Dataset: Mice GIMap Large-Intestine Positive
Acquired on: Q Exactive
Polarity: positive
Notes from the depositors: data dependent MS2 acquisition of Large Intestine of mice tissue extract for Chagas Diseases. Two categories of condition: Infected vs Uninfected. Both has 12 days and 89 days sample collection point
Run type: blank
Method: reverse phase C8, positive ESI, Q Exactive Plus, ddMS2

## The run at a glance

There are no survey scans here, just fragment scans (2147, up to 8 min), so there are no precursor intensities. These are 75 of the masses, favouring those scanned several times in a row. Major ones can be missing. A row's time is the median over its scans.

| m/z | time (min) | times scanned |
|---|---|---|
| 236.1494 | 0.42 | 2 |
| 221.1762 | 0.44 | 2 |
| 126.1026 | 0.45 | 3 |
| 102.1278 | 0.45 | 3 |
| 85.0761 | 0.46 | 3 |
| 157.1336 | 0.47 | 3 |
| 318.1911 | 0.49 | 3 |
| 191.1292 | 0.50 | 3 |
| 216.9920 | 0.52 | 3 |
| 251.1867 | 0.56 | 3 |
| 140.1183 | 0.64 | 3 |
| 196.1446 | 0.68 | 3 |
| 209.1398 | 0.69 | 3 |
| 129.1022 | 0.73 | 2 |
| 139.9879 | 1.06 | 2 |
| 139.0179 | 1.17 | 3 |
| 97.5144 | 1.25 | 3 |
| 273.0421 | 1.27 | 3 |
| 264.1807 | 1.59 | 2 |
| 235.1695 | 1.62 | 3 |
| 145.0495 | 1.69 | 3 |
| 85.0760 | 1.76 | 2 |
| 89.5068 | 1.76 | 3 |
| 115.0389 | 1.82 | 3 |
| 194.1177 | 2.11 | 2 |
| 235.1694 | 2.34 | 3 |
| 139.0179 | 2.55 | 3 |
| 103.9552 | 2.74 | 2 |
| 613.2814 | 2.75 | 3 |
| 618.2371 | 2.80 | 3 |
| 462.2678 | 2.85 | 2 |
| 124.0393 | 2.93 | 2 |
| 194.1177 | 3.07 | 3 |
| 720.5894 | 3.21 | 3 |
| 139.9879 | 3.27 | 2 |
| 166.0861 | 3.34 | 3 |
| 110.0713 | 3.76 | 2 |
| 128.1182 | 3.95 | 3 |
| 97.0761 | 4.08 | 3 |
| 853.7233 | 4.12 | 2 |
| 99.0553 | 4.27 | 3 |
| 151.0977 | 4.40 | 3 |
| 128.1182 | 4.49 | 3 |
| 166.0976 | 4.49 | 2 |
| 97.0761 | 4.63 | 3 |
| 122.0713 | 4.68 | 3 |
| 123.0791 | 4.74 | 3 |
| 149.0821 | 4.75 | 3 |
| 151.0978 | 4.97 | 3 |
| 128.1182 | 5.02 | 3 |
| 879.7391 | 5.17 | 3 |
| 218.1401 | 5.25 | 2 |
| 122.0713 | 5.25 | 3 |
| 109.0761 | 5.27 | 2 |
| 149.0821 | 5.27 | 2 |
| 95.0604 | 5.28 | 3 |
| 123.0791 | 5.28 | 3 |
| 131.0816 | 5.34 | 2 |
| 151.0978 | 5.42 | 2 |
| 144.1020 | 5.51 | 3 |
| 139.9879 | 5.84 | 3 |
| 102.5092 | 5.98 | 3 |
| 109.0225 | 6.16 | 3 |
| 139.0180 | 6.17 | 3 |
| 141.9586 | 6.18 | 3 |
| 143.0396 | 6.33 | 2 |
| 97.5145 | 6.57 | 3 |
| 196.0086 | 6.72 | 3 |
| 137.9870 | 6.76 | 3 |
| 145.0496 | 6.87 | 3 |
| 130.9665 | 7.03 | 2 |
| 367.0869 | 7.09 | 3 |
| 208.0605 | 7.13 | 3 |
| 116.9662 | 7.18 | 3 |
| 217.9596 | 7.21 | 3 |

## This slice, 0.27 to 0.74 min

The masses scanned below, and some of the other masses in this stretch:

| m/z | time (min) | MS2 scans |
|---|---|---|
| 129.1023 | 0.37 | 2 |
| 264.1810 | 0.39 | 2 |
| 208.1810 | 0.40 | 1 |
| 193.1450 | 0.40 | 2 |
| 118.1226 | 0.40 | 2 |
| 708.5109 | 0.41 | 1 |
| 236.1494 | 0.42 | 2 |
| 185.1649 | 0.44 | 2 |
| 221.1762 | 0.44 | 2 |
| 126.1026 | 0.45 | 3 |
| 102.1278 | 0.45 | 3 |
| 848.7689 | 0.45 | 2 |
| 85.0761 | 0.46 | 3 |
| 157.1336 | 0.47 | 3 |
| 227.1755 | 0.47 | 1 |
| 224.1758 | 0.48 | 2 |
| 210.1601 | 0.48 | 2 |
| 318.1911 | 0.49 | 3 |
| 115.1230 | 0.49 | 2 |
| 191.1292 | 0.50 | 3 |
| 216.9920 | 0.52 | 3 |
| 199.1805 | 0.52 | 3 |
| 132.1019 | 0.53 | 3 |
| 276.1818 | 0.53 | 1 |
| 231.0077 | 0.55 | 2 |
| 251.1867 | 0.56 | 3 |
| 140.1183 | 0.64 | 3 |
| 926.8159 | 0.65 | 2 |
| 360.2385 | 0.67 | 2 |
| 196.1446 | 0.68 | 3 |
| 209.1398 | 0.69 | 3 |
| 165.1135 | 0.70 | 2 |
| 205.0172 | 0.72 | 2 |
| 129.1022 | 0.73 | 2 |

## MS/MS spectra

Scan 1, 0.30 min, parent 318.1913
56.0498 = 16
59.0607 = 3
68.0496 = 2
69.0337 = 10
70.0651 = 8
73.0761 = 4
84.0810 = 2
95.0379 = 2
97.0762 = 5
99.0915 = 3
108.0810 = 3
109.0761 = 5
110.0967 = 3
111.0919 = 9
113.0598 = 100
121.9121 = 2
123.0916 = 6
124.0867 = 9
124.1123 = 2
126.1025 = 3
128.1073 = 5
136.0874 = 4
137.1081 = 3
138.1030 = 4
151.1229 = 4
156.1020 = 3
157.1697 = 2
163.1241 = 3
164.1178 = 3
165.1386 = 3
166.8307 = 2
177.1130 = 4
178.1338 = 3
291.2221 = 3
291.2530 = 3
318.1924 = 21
Candidate ion formulas, none certain: C15H28NO6+, score 0.57. Under C15H28NO6+: assigned ions: 128.1073 C7H14NO+, 113.0598 C6H9O2+, 70.0651 C4H8N+, 69.0337 C4H5O+, 56.0498 C3H6N+.

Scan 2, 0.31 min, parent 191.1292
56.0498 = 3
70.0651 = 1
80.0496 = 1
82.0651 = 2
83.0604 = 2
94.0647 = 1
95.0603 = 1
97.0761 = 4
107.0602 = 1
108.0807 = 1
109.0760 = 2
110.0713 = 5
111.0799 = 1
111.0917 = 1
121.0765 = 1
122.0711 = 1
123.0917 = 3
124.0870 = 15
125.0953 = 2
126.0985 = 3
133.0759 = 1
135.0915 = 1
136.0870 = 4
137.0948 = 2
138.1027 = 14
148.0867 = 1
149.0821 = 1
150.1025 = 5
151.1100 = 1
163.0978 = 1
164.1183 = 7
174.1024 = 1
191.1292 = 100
The ion is C10H15N4+.
Fragment ions:
191.1292 = C10H15N4+ precursor
174.1024 = C10H12N3+
164.1183 = C9H14N3+
163.0978 = C8H11N4+
150.1025 = C8H12N3+
149.0821 = C7H9N4+
148.0867 = C8H10N3+
138.1027 = C7H12N3+
137.0948 = C7H11N3+•
136.0870 = C7H10N3+
135.0915 = C8H11N2+
133.0759 = C8H9N2+
124.0870 = C6H10N3+
123.0917 = C7H11N2+
122.0711 = C6H8N3+
121.0765 = C7H9N2+
111.0917 = C6H11N2+
110.0713 = C5H8N3+
109.0760 = C6H9N2+
108.0807 = C7H10N+
107.0602 = C6H7N2+
97.0761 = C5H9N2+
95.0603 = C5H7N2+
94.0647 = C6H8N+
83.0604 = C4H7N2+
82.0651 = C5H8N+
80.0496 = C5H6N+
70.0651 = C4H8N+
56.0498 = C3H6N+

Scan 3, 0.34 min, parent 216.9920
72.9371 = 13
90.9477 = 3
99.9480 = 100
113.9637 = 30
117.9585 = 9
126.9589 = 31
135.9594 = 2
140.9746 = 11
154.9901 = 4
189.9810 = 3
Likely inorganic or metal-containing ion.

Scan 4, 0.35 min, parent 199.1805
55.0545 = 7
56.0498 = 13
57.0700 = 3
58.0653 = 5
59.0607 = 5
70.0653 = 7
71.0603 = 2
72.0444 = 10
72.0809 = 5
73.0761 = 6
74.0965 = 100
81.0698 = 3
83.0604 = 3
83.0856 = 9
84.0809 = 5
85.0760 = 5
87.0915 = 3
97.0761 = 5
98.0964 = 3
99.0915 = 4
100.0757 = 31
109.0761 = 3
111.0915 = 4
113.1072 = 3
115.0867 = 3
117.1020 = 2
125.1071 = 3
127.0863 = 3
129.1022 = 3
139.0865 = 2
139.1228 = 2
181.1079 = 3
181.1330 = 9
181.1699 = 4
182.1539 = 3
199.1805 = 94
Tentatively 3-cyclohexyl-1,1-diethylurea, CCN(CC)C(=O)NC1CCCCC1 (C11H22N2O, [M+H]+).
Fragment ions:
199.1805 = C11H23N2O+ precursor
100.0757 = C5H10NO+
97.0761 = C5H9N2+
85.0760 = C4H9N2+
84.0809 = C5H10N+
83.0856 = C6H11+
74.0965 = C4H12N+
73.0761 = C3H9N2+
72.0809 = C4H10N+
72.0444 = C3H6NO+
70.0653 = C4H8N+
59.0607 = C2H7N2+
58.0653 = C3H8N+
56.0498 = C3H6N+
55.0545 = C4H7+
Ranked candidates for C11H22N2O [M+H]+:
3-cyclohexyl-1,1-diethylurea, CCN(CC)C(=O)NC1CCCCC1 53%
other 47%

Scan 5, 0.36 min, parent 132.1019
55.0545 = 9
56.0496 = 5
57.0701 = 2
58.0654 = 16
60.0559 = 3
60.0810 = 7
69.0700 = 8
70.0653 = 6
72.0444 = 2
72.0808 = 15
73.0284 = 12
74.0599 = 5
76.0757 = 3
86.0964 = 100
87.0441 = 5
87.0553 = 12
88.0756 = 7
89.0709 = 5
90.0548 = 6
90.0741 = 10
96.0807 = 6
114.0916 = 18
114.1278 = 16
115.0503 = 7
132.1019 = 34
Ion C6H14NO2+, likely [M+H]+ of C6H13NO2; structure open.
Fragment ions:
132.1019 = C6H14NO2+ precursor
114.0916 = C6H12NO+
96.0807 = C6H10N+
90.0548 = C3H8NO2+
88.0756 = C4H10NO+
87.0441 = C4H7O2+
86.0964 = C5H12N+
74.0599 = C3H8NO+
73.0284 = C3H5O2+
72.0808 = C4H10N+
70.0653 = C4H8N+
69.0700 = C5H9+
60.0810 = C3H10N+
58.0654 = C3H8N+
56.0496 = C3H6N+
55.0545 = C4H7+
Ranked candidates for C6H13NO2 [M+H]+:
Leucine, CC(C)CC(N)C(=O)O 20%
other 80%

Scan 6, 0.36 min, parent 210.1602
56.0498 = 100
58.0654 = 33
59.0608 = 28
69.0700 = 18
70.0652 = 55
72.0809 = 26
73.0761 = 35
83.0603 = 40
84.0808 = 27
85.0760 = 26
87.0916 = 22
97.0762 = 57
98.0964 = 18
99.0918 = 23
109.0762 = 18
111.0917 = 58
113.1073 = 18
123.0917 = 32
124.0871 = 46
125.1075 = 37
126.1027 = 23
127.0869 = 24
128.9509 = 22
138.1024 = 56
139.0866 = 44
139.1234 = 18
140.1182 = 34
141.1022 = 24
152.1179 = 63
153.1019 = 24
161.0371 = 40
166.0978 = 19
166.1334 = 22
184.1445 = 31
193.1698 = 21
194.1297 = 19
Ion C11H20N3O+, likely [M+H]+ of C11H19N3O; structure open.
Fragment ions:
194.1297 = C10H16N3O+
184.1445 = C9H18N3O+
166.1334 = C9H16N3+
166.0978 = C8H12N3O+
153.1019 = C8H13N2O+
152.1179 = C8H14N3+
141.1022 = C7H13N2O+
140.1182 = C7H14N3+
139.1234 = C8H15N2+
139.0866 = C7H11N2O+
138.1024 = C7H12N3+
127.0869 = C6H11N2O+
126.1027 = C6H12N3+
125.1075 = C7H13N2+
124.0871 = C6H10N3+
123.0917 = C7H11N2+
113.1073 = C6H13N2+
111.0917 = C6H11N2+
109.0762 = C6H9N2+
99.0918 = C5H11N2+
98.0964 = C6H12N+
97.0762 = C5H9N2+
87.0916 = C4H11N2+
85.0760 = C4H9N2+
84.0808 = C5H10N+
83.0603 = C4H7N2+
73.0761 = C3H9N2+
72.0809 = C4H10N+
70.0652 = C4H8N+
69.0700 = C5H9+
59.0608 = C2H7N2+
58.0654 = C3H8N+
56.0498 = C3H6N+

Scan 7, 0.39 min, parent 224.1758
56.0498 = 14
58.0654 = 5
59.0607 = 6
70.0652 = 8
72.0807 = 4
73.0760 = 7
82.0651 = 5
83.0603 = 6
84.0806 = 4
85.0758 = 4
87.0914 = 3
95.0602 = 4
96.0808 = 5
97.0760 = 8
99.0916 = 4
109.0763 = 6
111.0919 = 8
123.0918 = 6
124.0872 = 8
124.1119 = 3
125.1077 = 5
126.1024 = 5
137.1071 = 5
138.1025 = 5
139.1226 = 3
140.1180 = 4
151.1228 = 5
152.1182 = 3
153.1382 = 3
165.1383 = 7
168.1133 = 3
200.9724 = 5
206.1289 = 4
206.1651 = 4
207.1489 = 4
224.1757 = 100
Best ion formula, uncertain: C12H22N3O+.
Fragment ions:
224.1757 = C12H22N3O+ precursor
207.1489 = C12H19N2O+
206.1651 = C12H20N3+
168.1133 = C8H14N3O+
165.1383 = C10H17N2+
153.1382 = C9H17N2+
152.1182 = C8H14N3+
151.1228 = C9H15N2+
140.1180 = C7H14N3+
139.1226 = C8H15N2+
138.1025 = C7H12N3+
137.1071 = C8H13N2+
126.1024 = C6H12N3+
125.1077 = C7H13N2+
124.1119 = C8H14N+
124.0872 = C6H10N3+
123.0918 = C7H11N2+
111.0919 = C6H11N2+
109.0763 = C6H9N2+
99.0916 = C5H11N2+
97.0760 = C5H9N2+
96.0808 = C6H10N+
95.0602 = C5H7N2+
87.0914 = C4H11N2+
85.0758 = C4H9N2+
84.0806 = C5H10N+
83.0603 = C4H7N2+
82.0651 = C5H8N+
73.0760 = C3H9N2+
72.0807 = C4H10N+
70.0652 = C4H8N+
59.0607 = C2H7N2+
58.0654 = C3H8N+
56.0498 = C3H6N+

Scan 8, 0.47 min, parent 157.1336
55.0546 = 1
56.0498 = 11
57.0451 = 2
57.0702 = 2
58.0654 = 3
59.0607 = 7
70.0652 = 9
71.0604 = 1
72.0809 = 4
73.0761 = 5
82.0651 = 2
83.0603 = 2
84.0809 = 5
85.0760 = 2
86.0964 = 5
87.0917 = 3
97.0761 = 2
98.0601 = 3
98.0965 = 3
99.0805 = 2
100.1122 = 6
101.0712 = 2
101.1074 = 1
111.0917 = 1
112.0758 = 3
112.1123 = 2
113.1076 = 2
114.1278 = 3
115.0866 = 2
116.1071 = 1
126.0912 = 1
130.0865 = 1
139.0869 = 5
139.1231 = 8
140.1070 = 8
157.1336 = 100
Ion C8H17N2O+, likely [M+H]+ of C8H16N2O; structure open.
Fragment ions:
157.1336 = C8H17N2O+ precursor
140.1070 = C8H14NO+
139.1231 = C8H15N2+
126.0912 = C7H12NO+
116.1071 = C6H14NO+
115.0866 = C5H11N2O+
114.1278 = C7H16N+
113.1076 = C6H13N2+
112.1123 = C7H14N+
112.0758 = C6H10NO+
111.0917 = C6H11N2+
101.1074 = C5H13N2+
101.0712 = C4H9N2O+
100.1122 = C6H14N+
99.0805 = C6H11O+
98.0965 = C6H12N+
98.0601 = C5H8NO+
97.0761 = C5H9N2+
87.0917 = C4H11N2+
86.0964 = C5H12N+
85.0760 = C4H9N2+
84.0809 = C5H10N+
83.0603 = C4H7N2+
82.0651 = C5H8N+
73.0761 = C3H9N2+
72.0809 = C4H10N+
71.0604 = C3H7N2+
70.0652 = C4H8N+
59.0607 = C2H7N2+
58.0654 = C3H8N+
57.0702 = C4H9+
57.0451 = C2H5N2+
56.0498 = C3H6N+
55.0546 = C4H7+

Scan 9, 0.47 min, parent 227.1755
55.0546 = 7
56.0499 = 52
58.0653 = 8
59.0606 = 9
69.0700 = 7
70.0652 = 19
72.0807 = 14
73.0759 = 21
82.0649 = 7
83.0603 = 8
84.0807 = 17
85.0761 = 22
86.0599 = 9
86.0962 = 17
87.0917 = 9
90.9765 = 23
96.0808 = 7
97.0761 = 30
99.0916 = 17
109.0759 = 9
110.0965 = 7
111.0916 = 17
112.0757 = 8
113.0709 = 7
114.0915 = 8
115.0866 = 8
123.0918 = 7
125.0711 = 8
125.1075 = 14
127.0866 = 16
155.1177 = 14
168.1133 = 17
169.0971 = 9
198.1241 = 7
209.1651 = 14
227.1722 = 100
Mass differences fit H2O to 209.1651. Fragments with one fitting formula: 169.0971 C8H13N2O2+, 168.1133 C8H14N3O+, 155.1177 C8H15N2O+, 127.0866 C6H11N2O+, 125.1075 C7H13N2+, 125.0711 C6H9N2O+, 123.0918 C7H11N2+, 115.0866 C5H11N2O+, 114.0915 C6H12NO+, 113.0709 C5H9N2O+, 112.0757 C6H10NO+, 111.0916 C6H11N2+, 110.0965 C7H12N+, 109.0759 C6H9N2+, 99.0916 C5H11N2+, 97.0761 C5H9N2+, 96.0808 C6H10N+, 87.0917 C4H11N2+, 86.0962 C5H12N+, 86.0599 C4H8NO+, 85.0761 C4H9N2+, 84.0807 C5H10N+, 83.0603 C4H7N2+, 82.0649 C5H8N+, 73.0759 C3H9N2+, 72.0807 C4H10N+, 70.0652 C4H8N+, 69.0700 C5H9+, 59.0606 C2H7N2+, 58.0653 C3H8N+, 56.0499 C3H6N+, 55.0546 C4H7+.

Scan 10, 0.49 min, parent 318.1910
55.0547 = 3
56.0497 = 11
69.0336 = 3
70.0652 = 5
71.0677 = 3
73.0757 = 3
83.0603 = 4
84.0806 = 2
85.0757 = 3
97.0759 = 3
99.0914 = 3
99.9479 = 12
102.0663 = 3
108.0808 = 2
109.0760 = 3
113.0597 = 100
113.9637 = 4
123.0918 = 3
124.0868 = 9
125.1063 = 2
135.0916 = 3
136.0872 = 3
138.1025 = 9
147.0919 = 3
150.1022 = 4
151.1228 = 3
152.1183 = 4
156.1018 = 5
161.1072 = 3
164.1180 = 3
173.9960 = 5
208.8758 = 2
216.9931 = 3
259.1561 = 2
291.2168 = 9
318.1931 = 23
Candidate ion formulas, none certain: C15H28NO6+, score 0.10. Fragments with one fitting formula: 156.1018 C8H14NO2+, 138.1025 C7H12N3+, 124.0868 C6H10N3+, 113.0597 C6H9O2+, 56.0497 C3H6N+.

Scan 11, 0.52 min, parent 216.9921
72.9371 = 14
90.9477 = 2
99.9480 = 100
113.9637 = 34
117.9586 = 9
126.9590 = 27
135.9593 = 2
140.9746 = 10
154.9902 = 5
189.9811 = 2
Likely inorganic or metal-containing ion.

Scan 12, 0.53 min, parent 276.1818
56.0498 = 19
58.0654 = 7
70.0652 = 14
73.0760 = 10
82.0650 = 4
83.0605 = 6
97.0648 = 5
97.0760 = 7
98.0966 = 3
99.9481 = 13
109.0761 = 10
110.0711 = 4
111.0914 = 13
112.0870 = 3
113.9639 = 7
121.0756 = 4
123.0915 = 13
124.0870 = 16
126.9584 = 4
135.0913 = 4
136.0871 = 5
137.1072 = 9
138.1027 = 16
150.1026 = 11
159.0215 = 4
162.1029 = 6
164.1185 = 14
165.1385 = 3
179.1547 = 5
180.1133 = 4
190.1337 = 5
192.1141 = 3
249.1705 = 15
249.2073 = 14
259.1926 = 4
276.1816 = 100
Candidate ion formulas, none certain: C14H22N5O+, score 0.27. Mass differences fit HCN to 249.1705. Fragments with one fitting formula: 165.1385 C10H17N2+, 164.1185 C9H14N3+, 162.1029 C9H12N3+, 150.1026 C8H12N3+, 138.1027 C7H12N3+, 137.1072 C8H13N2+, 136.0871 C7H10N3+, 135.0913 C8H11N2+, 124.0870 C6H10N3+, 123.0915 C7H11N2+, 121.0756 C7H9N2+, 112.0870 C5H10N3+, 111.0914 C6H11N2+, 110.0711 C5H8N3+, 109.0761 C6H9N2+, 98.0966 C6H12N+, 97.0760 C5H9N2+, 97.0648 C6H9O+, 83.0605 C4H7N2+, 82.0650 C5H8N+, 73.0760 C3H9N2+, 70.0652 C4H8N+, 58.0654 C3H8N+, 56.0498 C3H6N+.

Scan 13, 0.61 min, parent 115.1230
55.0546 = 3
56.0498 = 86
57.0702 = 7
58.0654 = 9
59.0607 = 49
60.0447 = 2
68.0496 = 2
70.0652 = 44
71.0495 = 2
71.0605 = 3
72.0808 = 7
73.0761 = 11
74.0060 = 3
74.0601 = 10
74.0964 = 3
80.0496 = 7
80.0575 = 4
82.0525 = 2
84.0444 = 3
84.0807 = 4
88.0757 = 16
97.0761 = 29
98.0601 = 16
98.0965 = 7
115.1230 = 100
Ion C6H15N2+, likely [M+H]+ of C6H14N2; structure open.
Fragment ions:
115.1230 = C6H15N2+ precursor
98.0965 = C6H12N+
84.0807 = C5H10N+
73.0761 = C3H9N2+
72.0808 = C4H10N+
70.0652 = C4H8N+
59.0607 = C2H7N2+
58.0654 = C3H8N+
57.0702 = C4H9+
56.0498 = C3H6N+

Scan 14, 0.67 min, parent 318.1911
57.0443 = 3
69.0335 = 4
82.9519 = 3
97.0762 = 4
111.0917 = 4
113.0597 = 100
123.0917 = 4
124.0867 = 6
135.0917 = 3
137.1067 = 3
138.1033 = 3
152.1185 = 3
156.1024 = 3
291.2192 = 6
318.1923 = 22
Best ion formula, uncertain: C15H28NO6+. This scan alone may not settle the call.
Fragment ions:
318.1923 = C15H28NO6+ precursor
113.0597 = C6H9O2+
69.0335 = C4H5O+

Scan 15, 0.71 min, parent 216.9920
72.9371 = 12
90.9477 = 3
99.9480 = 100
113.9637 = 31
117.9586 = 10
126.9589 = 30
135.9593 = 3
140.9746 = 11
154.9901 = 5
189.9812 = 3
Likely inorganic or metal-containing ion.

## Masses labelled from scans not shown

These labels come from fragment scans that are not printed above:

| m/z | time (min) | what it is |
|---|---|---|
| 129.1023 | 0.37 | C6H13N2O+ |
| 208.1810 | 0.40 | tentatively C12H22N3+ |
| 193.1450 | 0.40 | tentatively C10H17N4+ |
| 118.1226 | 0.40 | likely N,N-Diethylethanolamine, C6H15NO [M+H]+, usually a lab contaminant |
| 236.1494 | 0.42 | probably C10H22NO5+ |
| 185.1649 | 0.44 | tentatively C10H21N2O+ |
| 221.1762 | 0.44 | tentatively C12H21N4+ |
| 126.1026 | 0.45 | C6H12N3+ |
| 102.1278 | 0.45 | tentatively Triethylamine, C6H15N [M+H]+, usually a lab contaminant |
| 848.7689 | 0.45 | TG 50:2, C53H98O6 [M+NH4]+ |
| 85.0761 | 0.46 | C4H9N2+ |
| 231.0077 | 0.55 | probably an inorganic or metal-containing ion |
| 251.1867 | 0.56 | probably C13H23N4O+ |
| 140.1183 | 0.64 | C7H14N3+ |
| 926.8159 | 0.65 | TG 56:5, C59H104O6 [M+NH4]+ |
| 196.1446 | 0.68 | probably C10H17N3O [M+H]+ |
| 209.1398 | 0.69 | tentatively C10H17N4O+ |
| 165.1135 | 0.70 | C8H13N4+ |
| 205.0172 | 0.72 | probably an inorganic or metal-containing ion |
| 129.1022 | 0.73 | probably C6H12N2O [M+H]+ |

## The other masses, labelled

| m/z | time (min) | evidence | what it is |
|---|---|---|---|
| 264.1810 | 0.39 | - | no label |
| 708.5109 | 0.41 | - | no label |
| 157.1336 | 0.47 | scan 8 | probably C8H16N2O [M+H]+ |
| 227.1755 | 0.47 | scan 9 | no label |
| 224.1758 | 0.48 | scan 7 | tentatively C12H22N3O+ |
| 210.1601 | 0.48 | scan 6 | probably C11H19N3O [M+H]+ |
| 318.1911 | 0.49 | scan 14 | tentatively C15H28NO6+ |
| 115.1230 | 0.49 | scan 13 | probably C6H14N2 [M+H]+ |
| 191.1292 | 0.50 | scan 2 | C10H15N4+ |
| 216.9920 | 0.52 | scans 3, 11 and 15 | probably an inorganic or metal-containing ion |
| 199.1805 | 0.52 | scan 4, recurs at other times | tentatively 3-cyclohexyl-1,1-diethylurea, C11H22N2O [M+H]+ (perhaps background, or a peak's tail) |
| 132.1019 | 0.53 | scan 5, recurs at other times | probably C6H13NO2 [M+H]+ (perhaps background, or a peak's tail) |
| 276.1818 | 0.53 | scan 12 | no label |
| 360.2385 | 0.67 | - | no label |